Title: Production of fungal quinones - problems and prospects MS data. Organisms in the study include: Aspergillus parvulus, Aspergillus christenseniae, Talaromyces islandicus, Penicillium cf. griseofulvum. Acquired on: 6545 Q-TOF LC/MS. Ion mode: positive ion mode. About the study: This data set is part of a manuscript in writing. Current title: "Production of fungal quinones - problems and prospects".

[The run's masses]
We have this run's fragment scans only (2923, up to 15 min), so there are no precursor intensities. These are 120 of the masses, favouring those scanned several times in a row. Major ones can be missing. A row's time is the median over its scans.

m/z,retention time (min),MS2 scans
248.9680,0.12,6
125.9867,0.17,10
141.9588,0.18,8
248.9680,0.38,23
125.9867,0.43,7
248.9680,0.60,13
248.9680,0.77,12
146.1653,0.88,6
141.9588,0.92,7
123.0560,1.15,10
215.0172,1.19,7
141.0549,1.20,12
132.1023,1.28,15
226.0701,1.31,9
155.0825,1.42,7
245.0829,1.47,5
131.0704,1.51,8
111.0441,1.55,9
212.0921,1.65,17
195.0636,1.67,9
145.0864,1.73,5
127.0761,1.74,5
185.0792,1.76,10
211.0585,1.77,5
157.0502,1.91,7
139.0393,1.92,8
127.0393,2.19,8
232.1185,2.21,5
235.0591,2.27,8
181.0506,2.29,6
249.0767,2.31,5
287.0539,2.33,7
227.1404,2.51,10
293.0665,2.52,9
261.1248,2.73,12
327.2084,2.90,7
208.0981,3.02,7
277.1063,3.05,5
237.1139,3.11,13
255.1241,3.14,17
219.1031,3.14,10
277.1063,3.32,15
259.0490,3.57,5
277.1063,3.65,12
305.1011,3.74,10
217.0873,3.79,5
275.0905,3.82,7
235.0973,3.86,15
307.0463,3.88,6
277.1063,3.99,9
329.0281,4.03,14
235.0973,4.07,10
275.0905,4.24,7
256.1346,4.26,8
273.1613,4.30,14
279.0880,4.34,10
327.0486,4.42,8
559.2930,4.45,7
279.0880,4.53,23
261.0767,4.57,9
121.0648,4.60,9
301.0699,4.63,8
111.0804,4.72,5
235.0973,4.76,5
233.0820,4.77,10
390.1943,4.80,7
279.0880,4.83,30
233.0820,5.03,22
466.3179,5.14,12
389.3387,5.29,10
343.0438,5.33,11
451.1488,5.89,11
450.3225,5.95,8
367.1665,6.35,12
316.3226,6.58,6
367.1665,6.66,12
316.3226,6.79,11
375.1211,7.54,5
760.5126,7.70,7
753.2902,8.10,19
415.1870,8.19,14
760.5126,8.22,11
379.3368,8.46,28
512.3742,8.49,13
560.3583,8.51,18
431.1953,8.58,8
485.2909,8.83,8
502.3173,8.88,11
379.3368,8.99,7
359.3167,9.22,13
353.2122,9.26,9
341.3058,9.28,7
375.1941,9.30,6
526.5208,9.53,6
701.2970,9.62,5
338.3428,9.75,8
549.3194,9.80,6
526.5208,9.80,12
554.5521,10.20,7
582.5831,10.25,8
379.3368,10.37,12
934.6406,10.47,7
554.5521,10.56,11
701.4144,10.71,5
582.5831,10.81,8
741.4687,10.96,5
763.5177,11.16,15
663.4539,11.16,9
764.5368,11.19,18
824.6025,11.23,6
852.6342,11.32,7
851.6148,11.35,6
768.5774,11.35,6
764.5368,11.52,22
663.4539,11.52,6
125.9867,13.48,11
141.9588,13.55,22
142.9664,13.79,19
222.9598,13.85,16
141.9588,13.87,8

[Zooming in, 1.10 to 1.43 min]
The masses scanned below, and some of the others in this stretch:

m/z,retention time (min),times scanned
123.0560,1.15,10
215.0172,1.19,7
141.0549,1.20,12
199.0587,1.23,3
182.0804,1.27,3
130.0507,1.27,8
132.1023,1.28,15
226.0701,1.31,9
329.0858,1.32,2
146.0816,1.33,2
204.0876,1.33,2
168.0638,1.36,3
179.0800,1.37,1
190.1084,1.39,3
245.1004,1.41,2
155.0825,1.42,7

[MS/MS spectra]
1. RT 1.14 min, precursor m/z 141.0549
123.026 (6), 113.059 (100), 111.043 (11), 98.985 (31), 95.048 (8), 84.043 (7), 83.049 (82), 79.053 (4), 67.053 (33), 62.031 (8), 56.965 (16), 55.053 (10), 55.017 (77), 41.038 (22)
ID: Ion formula C7H9O3+; adduct and structure open. Confidence 0.99.
Assigned peaks:
- m/z 113.059 C6H9O2+ (loss of CO)
- m/z 111.043 C6H7O2+ (loss of CH2O)
- m/z 95.048 C6H7O+ (loss of CH2O2)
- m/z 83.049 C5H7O+ (loss of C2H2O2)
- m/z 79.053 C6H7+ (loss of CH2O3)
- m/z 67.053 C5H7+ (loss of C2H2O3)
- m/z 55.053 C4H7+ (loss of C3H2O3)
- m/z 55.017 C3H3O+ (loss of C4H6O2)
- m/z 41.038 C3H5+

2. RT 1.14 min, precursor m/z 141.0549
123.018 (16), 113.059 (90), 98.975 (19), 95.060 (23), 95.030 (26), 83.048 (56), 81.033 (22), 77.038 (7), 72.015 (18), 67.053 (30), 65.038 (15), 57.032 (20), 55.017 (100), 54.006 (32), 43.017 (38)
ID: Ion formula C7H9O3+; adduct and structure open. Confidence 0.98.
Assigned peaks:
- m/z 113.059 C6H9O2+ (loss of CO)
- m/z 83.048 C5H7O+ (loss of C2H2O2)
- m/z 81.033 C5H5O+ (loss of C2H4O2)
- m/z 77.038 C6H5+ (loss of CH2O2 + H2O)
- m/z 67.053 C5H7+ (loss of C2H2O3)
- m/z 65.038 C5H5+ (loss of C2H4O3)
- m/z 57.032 C3H5O+ (loss of C4H4O2)
- m/z 55.017 C3H3O+ (loss of C4H6O2)
- m/z 43.017 C2H3O+ (loss of C5H6O2)

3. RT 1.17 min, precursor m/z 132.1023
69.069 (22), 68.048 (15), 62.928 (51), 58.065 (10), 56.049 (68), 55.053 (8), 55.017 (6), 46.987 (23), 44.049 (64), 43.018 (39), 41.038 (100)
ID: Ion C6H14NO2+, likely [M+H]+ of C6H13NO2; structure open. Confidence 0.94.
Assigned peaks:
- m/z 69.069 C5H9+ (loss of CH5NO2)
- m/z 58.065 C3H8N+ (loss of C3H6O2)
- m/z 56.049 C3H6N+ (loss of C3H8O2)
- m/z 55.053 C4H7+ (loss of C2H7NO2)
- m/z 55.017 C3H3O+
- m/z 44.049 C2H6N+ (loss of C4H8O2)
- m/z 43.018 C2H3O+ (loss of C4H11NO)
- m/z 41.038 C3H5+ (loss of C3H9NO2)
Ranked candidates for C6H13NO2 [M+H]+:
- Isoleucine, CCC(C)C(N)C(=O)O: 44%
- Norleucine, CCCCC(N)C(=O)O: 8%
- Aminocaproic acid, NCCCCCC(=O)O: 5%
- Leucine, CC(C)CC(N)C(=O)O: 4%
- 5-Amino-2-methylpentanoic acid, CC(CCCN)C(=O)O: 3%
- something else: 36%

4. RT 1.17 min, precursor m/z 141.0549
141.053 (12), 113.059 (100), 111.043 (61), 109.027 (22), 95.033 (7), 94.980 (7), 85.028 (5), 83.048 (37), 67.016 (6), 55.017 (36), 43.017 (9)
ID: Ion formula C7H9O3+; adduct and structure open. Confidence 0.99.
Assigned peaks:
- m/z 141.053 C7H9O3+ precursor
- m/z 113.059 C6H9O2+ (loss of CO)
- m/z 111.043 C6H7O2+ (loss of CH2O)
- m/z 109.027 C6H5O2+ (loss of CH4O)
- m/z 85.028 C4H5O2+ (loss of C3H4O)
- m/z 83.048 C5H7O+ (loss of C2H2O2)
- m/z 55.017 C3H3O+ (loss of C4H6O2)
- m/z 43.017 C2H3O+ (loss of C5H6O2)

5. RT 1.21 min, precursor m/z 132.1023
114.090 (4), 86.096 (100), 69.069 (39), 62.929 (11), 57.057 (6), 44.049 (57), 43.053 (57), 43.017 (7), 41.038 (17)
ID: Level 3: C6H13NO2 | [M+H]+ | Leucine or isomer | C(C(C)C)C(N)C(=O)O The spectrum does not separate it from Norleucine (CCCCC(N)C(=O)O).
Assigned peaks:
- m/z 86.096 C5H12N+ (loss of CH2O2)
- m/z 69.069 C5H9+ (loss of CH5NO2)
- m/z 44.049 C2H6N+ (loss of C4H8O2)
- m/z 43.053 C3H7+ (loss of C3H7NO2)
- m/z 41.038 C3H5+ (loss of C3H9NO2)

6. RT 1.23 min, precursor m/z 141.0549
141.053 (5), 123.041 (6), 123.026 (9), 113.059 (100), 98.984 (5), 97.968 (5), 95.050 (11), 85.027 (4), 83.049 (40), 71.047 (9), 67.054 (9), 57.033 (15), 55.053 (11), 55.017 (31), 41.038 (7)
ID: Ion formula C7H9O3+; adduct and structure open. Confidence 0.99.
Assigned peaks:
- m/z 141.053 C7H9O3+ precursor
- m/z 113.059 C6H9O2+ (loss of CO)
- m/z 95.050 C6H7O+ (loss of CH2O2)
- m/z 85.027 C4H5O2+ (loss of C3H4O)
- m/z 83.049 C5H7O+ (loss of C2H2O2)
- m/z 67.054 C5H7+ (loss of C2H2O3)
- m/z 57.033 C3H5O+ (loss of C4H4O2)
- m/z 55.053 C4H7+ (loss of C3H2O3)
- m/z 55.017 C3H3O+ (loss of C4H6O2)
- m/z 41.038 C3H5+

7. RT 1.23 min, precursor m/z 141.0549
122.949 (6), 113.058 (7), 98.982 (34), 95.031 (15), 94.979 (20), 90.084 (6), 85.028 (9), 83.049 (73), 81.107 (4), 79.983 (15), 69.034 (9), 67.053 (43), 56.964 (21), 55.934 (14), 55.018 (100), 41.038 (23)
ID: Ion formula C7H9O3+; adduct and structure open. Confidence 1.00.
Assigned peaks:
- m/z 113.058 C6H9O2+ (loss of CO)
- m/z 85.028 C4H5O2+ (loss of C3H4O)
- m/z 83.049 C5H7O+ (loss of C2H2O2)
- m/z 69.034 C4H5O+ (loss of C3H4O2)
- m/z 67.053 C5H7+ (loss of C2H2O3)
- m/z 55.018 C3H3O+ (loss of C4H6O2)
- m/z 41.038 C3H5+

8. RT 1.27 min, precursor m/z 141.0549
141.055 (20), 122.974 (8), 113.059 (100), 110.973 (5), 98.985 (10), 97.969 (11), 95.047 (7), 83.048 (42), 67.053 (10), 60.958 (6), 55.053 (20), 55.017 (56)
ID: Ion formula C7H9O3+; adduct and structure open. Confidence 0.99.
Assigned peaks:
- m/z 141.055 C7H9O3+ precursor
- m/z 113.059 C6H9O2+ (loss of CO)
- m/z 83.048 C5H7O+ (loss of C2H2O2)
- m/z 67.053 C5H7+ (loss of C2H2O3)
- m/z 55.053 C4H7+ (loss of C3H2O3)
- m/z 55.017 C3H3O+ (loss of C4H6O2)

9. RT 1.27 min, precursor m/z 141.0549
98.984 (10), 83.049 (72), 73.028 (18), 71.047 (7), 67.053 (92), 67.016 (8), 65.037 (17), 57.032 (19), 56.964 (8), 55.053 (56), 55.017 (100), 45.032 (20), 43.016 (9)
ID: Ion formula C7H9O3+; adduct and structure open. Confidence 1.00.
Assigned peaks:
- m/z 83.049 C5H7O+ (loss of C2H2O2)
- m/z 73.028 C3H5O2+ (loss of C4H4O)
- m/z 67.053 C5H7+ (loss of C2H2O3)
- m/z 57.032 C3H5O+ (loss of C4H4O2)
- m/z 55.053 C4H7+ (loss of C3H2O3)
- m/z 55.017 C3H3O+ (loss of C4H6O2)

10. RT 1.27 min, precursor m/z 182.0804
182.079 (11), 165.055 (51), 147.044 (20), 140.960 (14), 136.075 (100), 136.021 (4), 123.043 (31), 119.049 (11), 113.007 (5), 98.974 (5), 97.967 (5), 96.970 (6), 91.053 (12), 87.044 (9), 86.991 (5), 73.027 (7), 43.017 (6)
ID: Tyrosine, NC(Cc1ccc(O)cc1)C(=O)O; C9H11NO3, [M+H]+. No standard was run. Confidence 0.90.
Assigned peaks:
- m/z 182.079 C9H12NO3+ precursor
- m/z 165.055 C9H9O3+ (loss of NH3)
- m/z 147.044 C9H7O2+ (loss of H2O + NH3)
- m/z 136.075 C8H10NO+ tyrosine immonium
- m/z 123.043 C7H7O2+ (loss of C2H5NO)
- m/z 119.049 C8H7O+ (loss of CH5NO2)
- m/z 91.053 C7H7+ benzyl/tropylium
- m/z 87.044 C4H7O2+ (loss of C5H5NO)
- m/z 73.027 C3H5O2+
Ranked candidates for C9H11NO3 [M+H]+:
- Tyrosine, NC(Cc1ccc(O)cc1)C(=O)O: 90%
- something else: 10%

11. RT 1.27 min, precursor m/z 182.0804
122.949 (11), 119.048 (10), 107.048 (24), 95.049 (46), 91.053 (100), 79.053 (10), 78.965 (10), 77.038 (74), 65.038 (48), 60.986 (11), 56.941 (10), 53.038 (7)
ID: Ion formula C9H12NO3+; adduct and structure open. Confidence 1.00.
Assigned peaks:
- m/z 119.048 C8H7O+ (loss of CH5NO2)
- m/z 107.048 C7H7O+ (loss of C2H5NO2)
- m/z 95.049 C6H7O+ (loss of C3H5NO2)
- m/z 91.053 C7H7+ (loss of C2H5NO3)
- m/z 79.053 C6H7+
- m/z 77.038 C6H5+
- m/z 65.038 C5H5+
- m/z 53.038 C4H5+

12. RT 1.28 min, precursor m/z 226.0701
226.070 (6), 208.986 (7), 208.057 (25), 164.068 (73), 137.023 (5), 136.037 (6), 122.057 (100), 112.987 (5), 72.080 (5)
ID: Ion formula C8H13NNaO5+; adduct and structure open. Another ion of the same compound would help confirm this. Confidence 0.94.
Assigned peaks:
- m/z 208.057 C8H11NNaO4+ (loss of H2O)
- m/z 164.068 C7H11NNaO2+ (loss of CH2O3)
- m/z 137.023 C7H5O3+
- m/z 136.037 C5H7NNaO2+ (loss of C3H6O3)
- m/z 122.057 C5H9NNaO+
- m/z 112.987 C4HO4+
- m/z 72.080 C4H10N+

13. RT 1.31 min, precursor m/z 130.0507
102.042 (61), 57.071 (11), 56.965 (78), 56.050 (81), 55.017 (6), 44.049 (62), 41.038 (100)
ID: Ion C5H8NO3+, likely [M+H]+ of C5H7NO3; structure open. Confidence 0.99.
Assigned peaks:
- m/z 56.050 C3H6N+ (loss of C2H2O3)
- m/z 55.017 C3H3O+ (loss of C2H5NO2)
- m/z 44.049 C2H6N+ (loss of C3H2O3)
- m/z 41.038 C3H5+ (loss of C2H3NO3)
Ranked candidates for C5H7NO3 [M+H]+:
- Pyroglutamic acid, O=C1CCC(C(=O)O)N1: 49%
- something else: 51%

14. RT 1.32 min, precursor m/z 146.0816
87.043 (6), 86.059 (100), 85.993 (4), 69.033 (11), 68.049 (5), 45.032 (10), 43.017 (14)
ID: Putatively 4-acetamidobutanoate (C6H11NO3, [M+H]+): CC(O)=NCCCC(=O)O.
Assigned peaks:
- m/z 86.059 C4H8NO+ from *CCN=C(C)O
- m/z 69.033 C4H5O+ (loss of C2H7NO2)
- m/z 68.049 C4H6N+ (loss of C2H6O3)
- m/z 43.017 C2H3O+

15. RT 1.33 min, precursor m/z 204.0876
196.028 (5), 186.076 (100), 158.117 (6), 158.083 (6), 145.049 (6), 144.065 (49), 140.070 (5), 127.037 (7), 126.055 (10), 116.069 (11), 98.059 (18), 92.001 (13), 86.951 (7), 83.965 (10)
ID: Ion formula C8H14NO5+; adduct and structure open. Confidence 1.00.
Assigned peaks:
- m/z 186.076 C8H12NO4+ (loss of H2O)
- m/z 145.049 C6H9O4+ (loss of C2H5NO)
- m/z 144.065 C6H10NO3+ (loss of C2H4O2)
- m/z 140.070 C7H10NO2+ (loss of CH2O2 + H2O)
- m/z 126.055 C6H8NO2+ (loss of C2H6O3)
- m/z 116.069 C5H10NO2+ (loss of C3H4O3)
- m/z 98.059 C5H8NO+

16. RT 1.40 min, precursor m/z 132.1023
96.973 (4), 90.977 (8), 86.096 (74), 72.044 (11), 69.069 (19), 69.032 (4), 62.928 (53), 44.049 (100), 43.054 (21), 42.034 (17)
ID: Tentatively Leucine, CC(C)CC(N)C(=O)O or a related isomer (C6H13NO2, [M+H]+). Confidence 0.63. Class: Carboxylic acids and derivatives.
Assigned peaks:
- m/z 86.096 C5H12N+ (loss of CH2O2)
- m/z 72.044 C3H6NO+ (loss of C3H8O)
- m/z 69.069 C5H9+ (loss of CH5NO2)
- m/z 44.049 C2H6N+ (loss of C4H8O2)
- m/z 43.054 C3H7+ (loss of C3H7NO2)
- m/z 42.034 C2H4N+ (loss of C4H10O2)

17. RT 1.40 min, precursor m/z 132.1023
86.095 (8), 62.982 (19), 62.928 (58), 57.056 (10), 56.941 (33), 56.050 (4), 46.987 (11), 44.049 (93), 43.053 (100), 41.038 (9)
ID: Tentatively Leucine, CC(C)CC(N)C(=O)O or a related isomer (C6H13NO2, [M+H]+). Confidence 0.63.
Assigned peaks:
- m/z 56.050 C3H6N+ (loss of C3H8O2)
- m/z 44.049 C2H6N+ (loss of C4H8O2)
- m/z 43.053 C3H7+ (loss of C3H7NO2)
- m/z 41.038 C3H5+ (loss of C3H9NO2)

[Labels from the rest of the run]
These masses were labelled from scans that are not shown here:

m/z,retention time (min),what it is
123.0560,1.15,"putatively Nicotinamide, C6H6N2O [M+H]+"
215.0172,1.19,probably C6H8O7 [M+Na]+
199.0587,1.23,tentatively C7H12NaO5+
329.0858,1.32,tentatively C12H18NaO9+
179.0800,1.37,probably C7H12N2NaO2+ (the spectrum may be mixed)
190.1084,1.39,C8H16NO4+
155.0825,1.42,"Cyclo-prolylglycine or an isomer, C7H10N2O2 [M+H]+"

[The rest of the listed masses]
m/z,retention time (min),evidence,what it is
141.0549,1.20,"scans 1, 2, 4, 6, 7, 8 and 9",C7H9O3+
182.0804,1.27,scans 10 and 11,"Tyrosine, C9H11NO3 [M+H]+"
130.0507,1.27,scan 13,probably C5H7NO3 [M+H]+
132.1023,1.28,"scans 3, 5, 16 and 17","tentatively Leucine or an isomer, C6H13NO2 [M+H]+"
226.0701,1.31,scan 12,probably C8H13NNaO5+
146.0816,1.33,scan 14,"putatively 4-acetamidobutanoate, C6H11NO3 [M+H]+"
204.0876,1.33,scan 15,C8H14NO5+
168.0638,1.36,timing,probably [M+Na]+ of the molecule that gives 146.0816 (putatively 4-acetamidobutanoate)
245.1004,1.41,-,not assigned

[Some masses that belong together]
- At 1.33 min, 2 masses probably come from one molecule, putatively 4-acetamidobutanoate (C6H11NO3): 146.0816 [M+H]+ and 168.0638 [M+Na]+.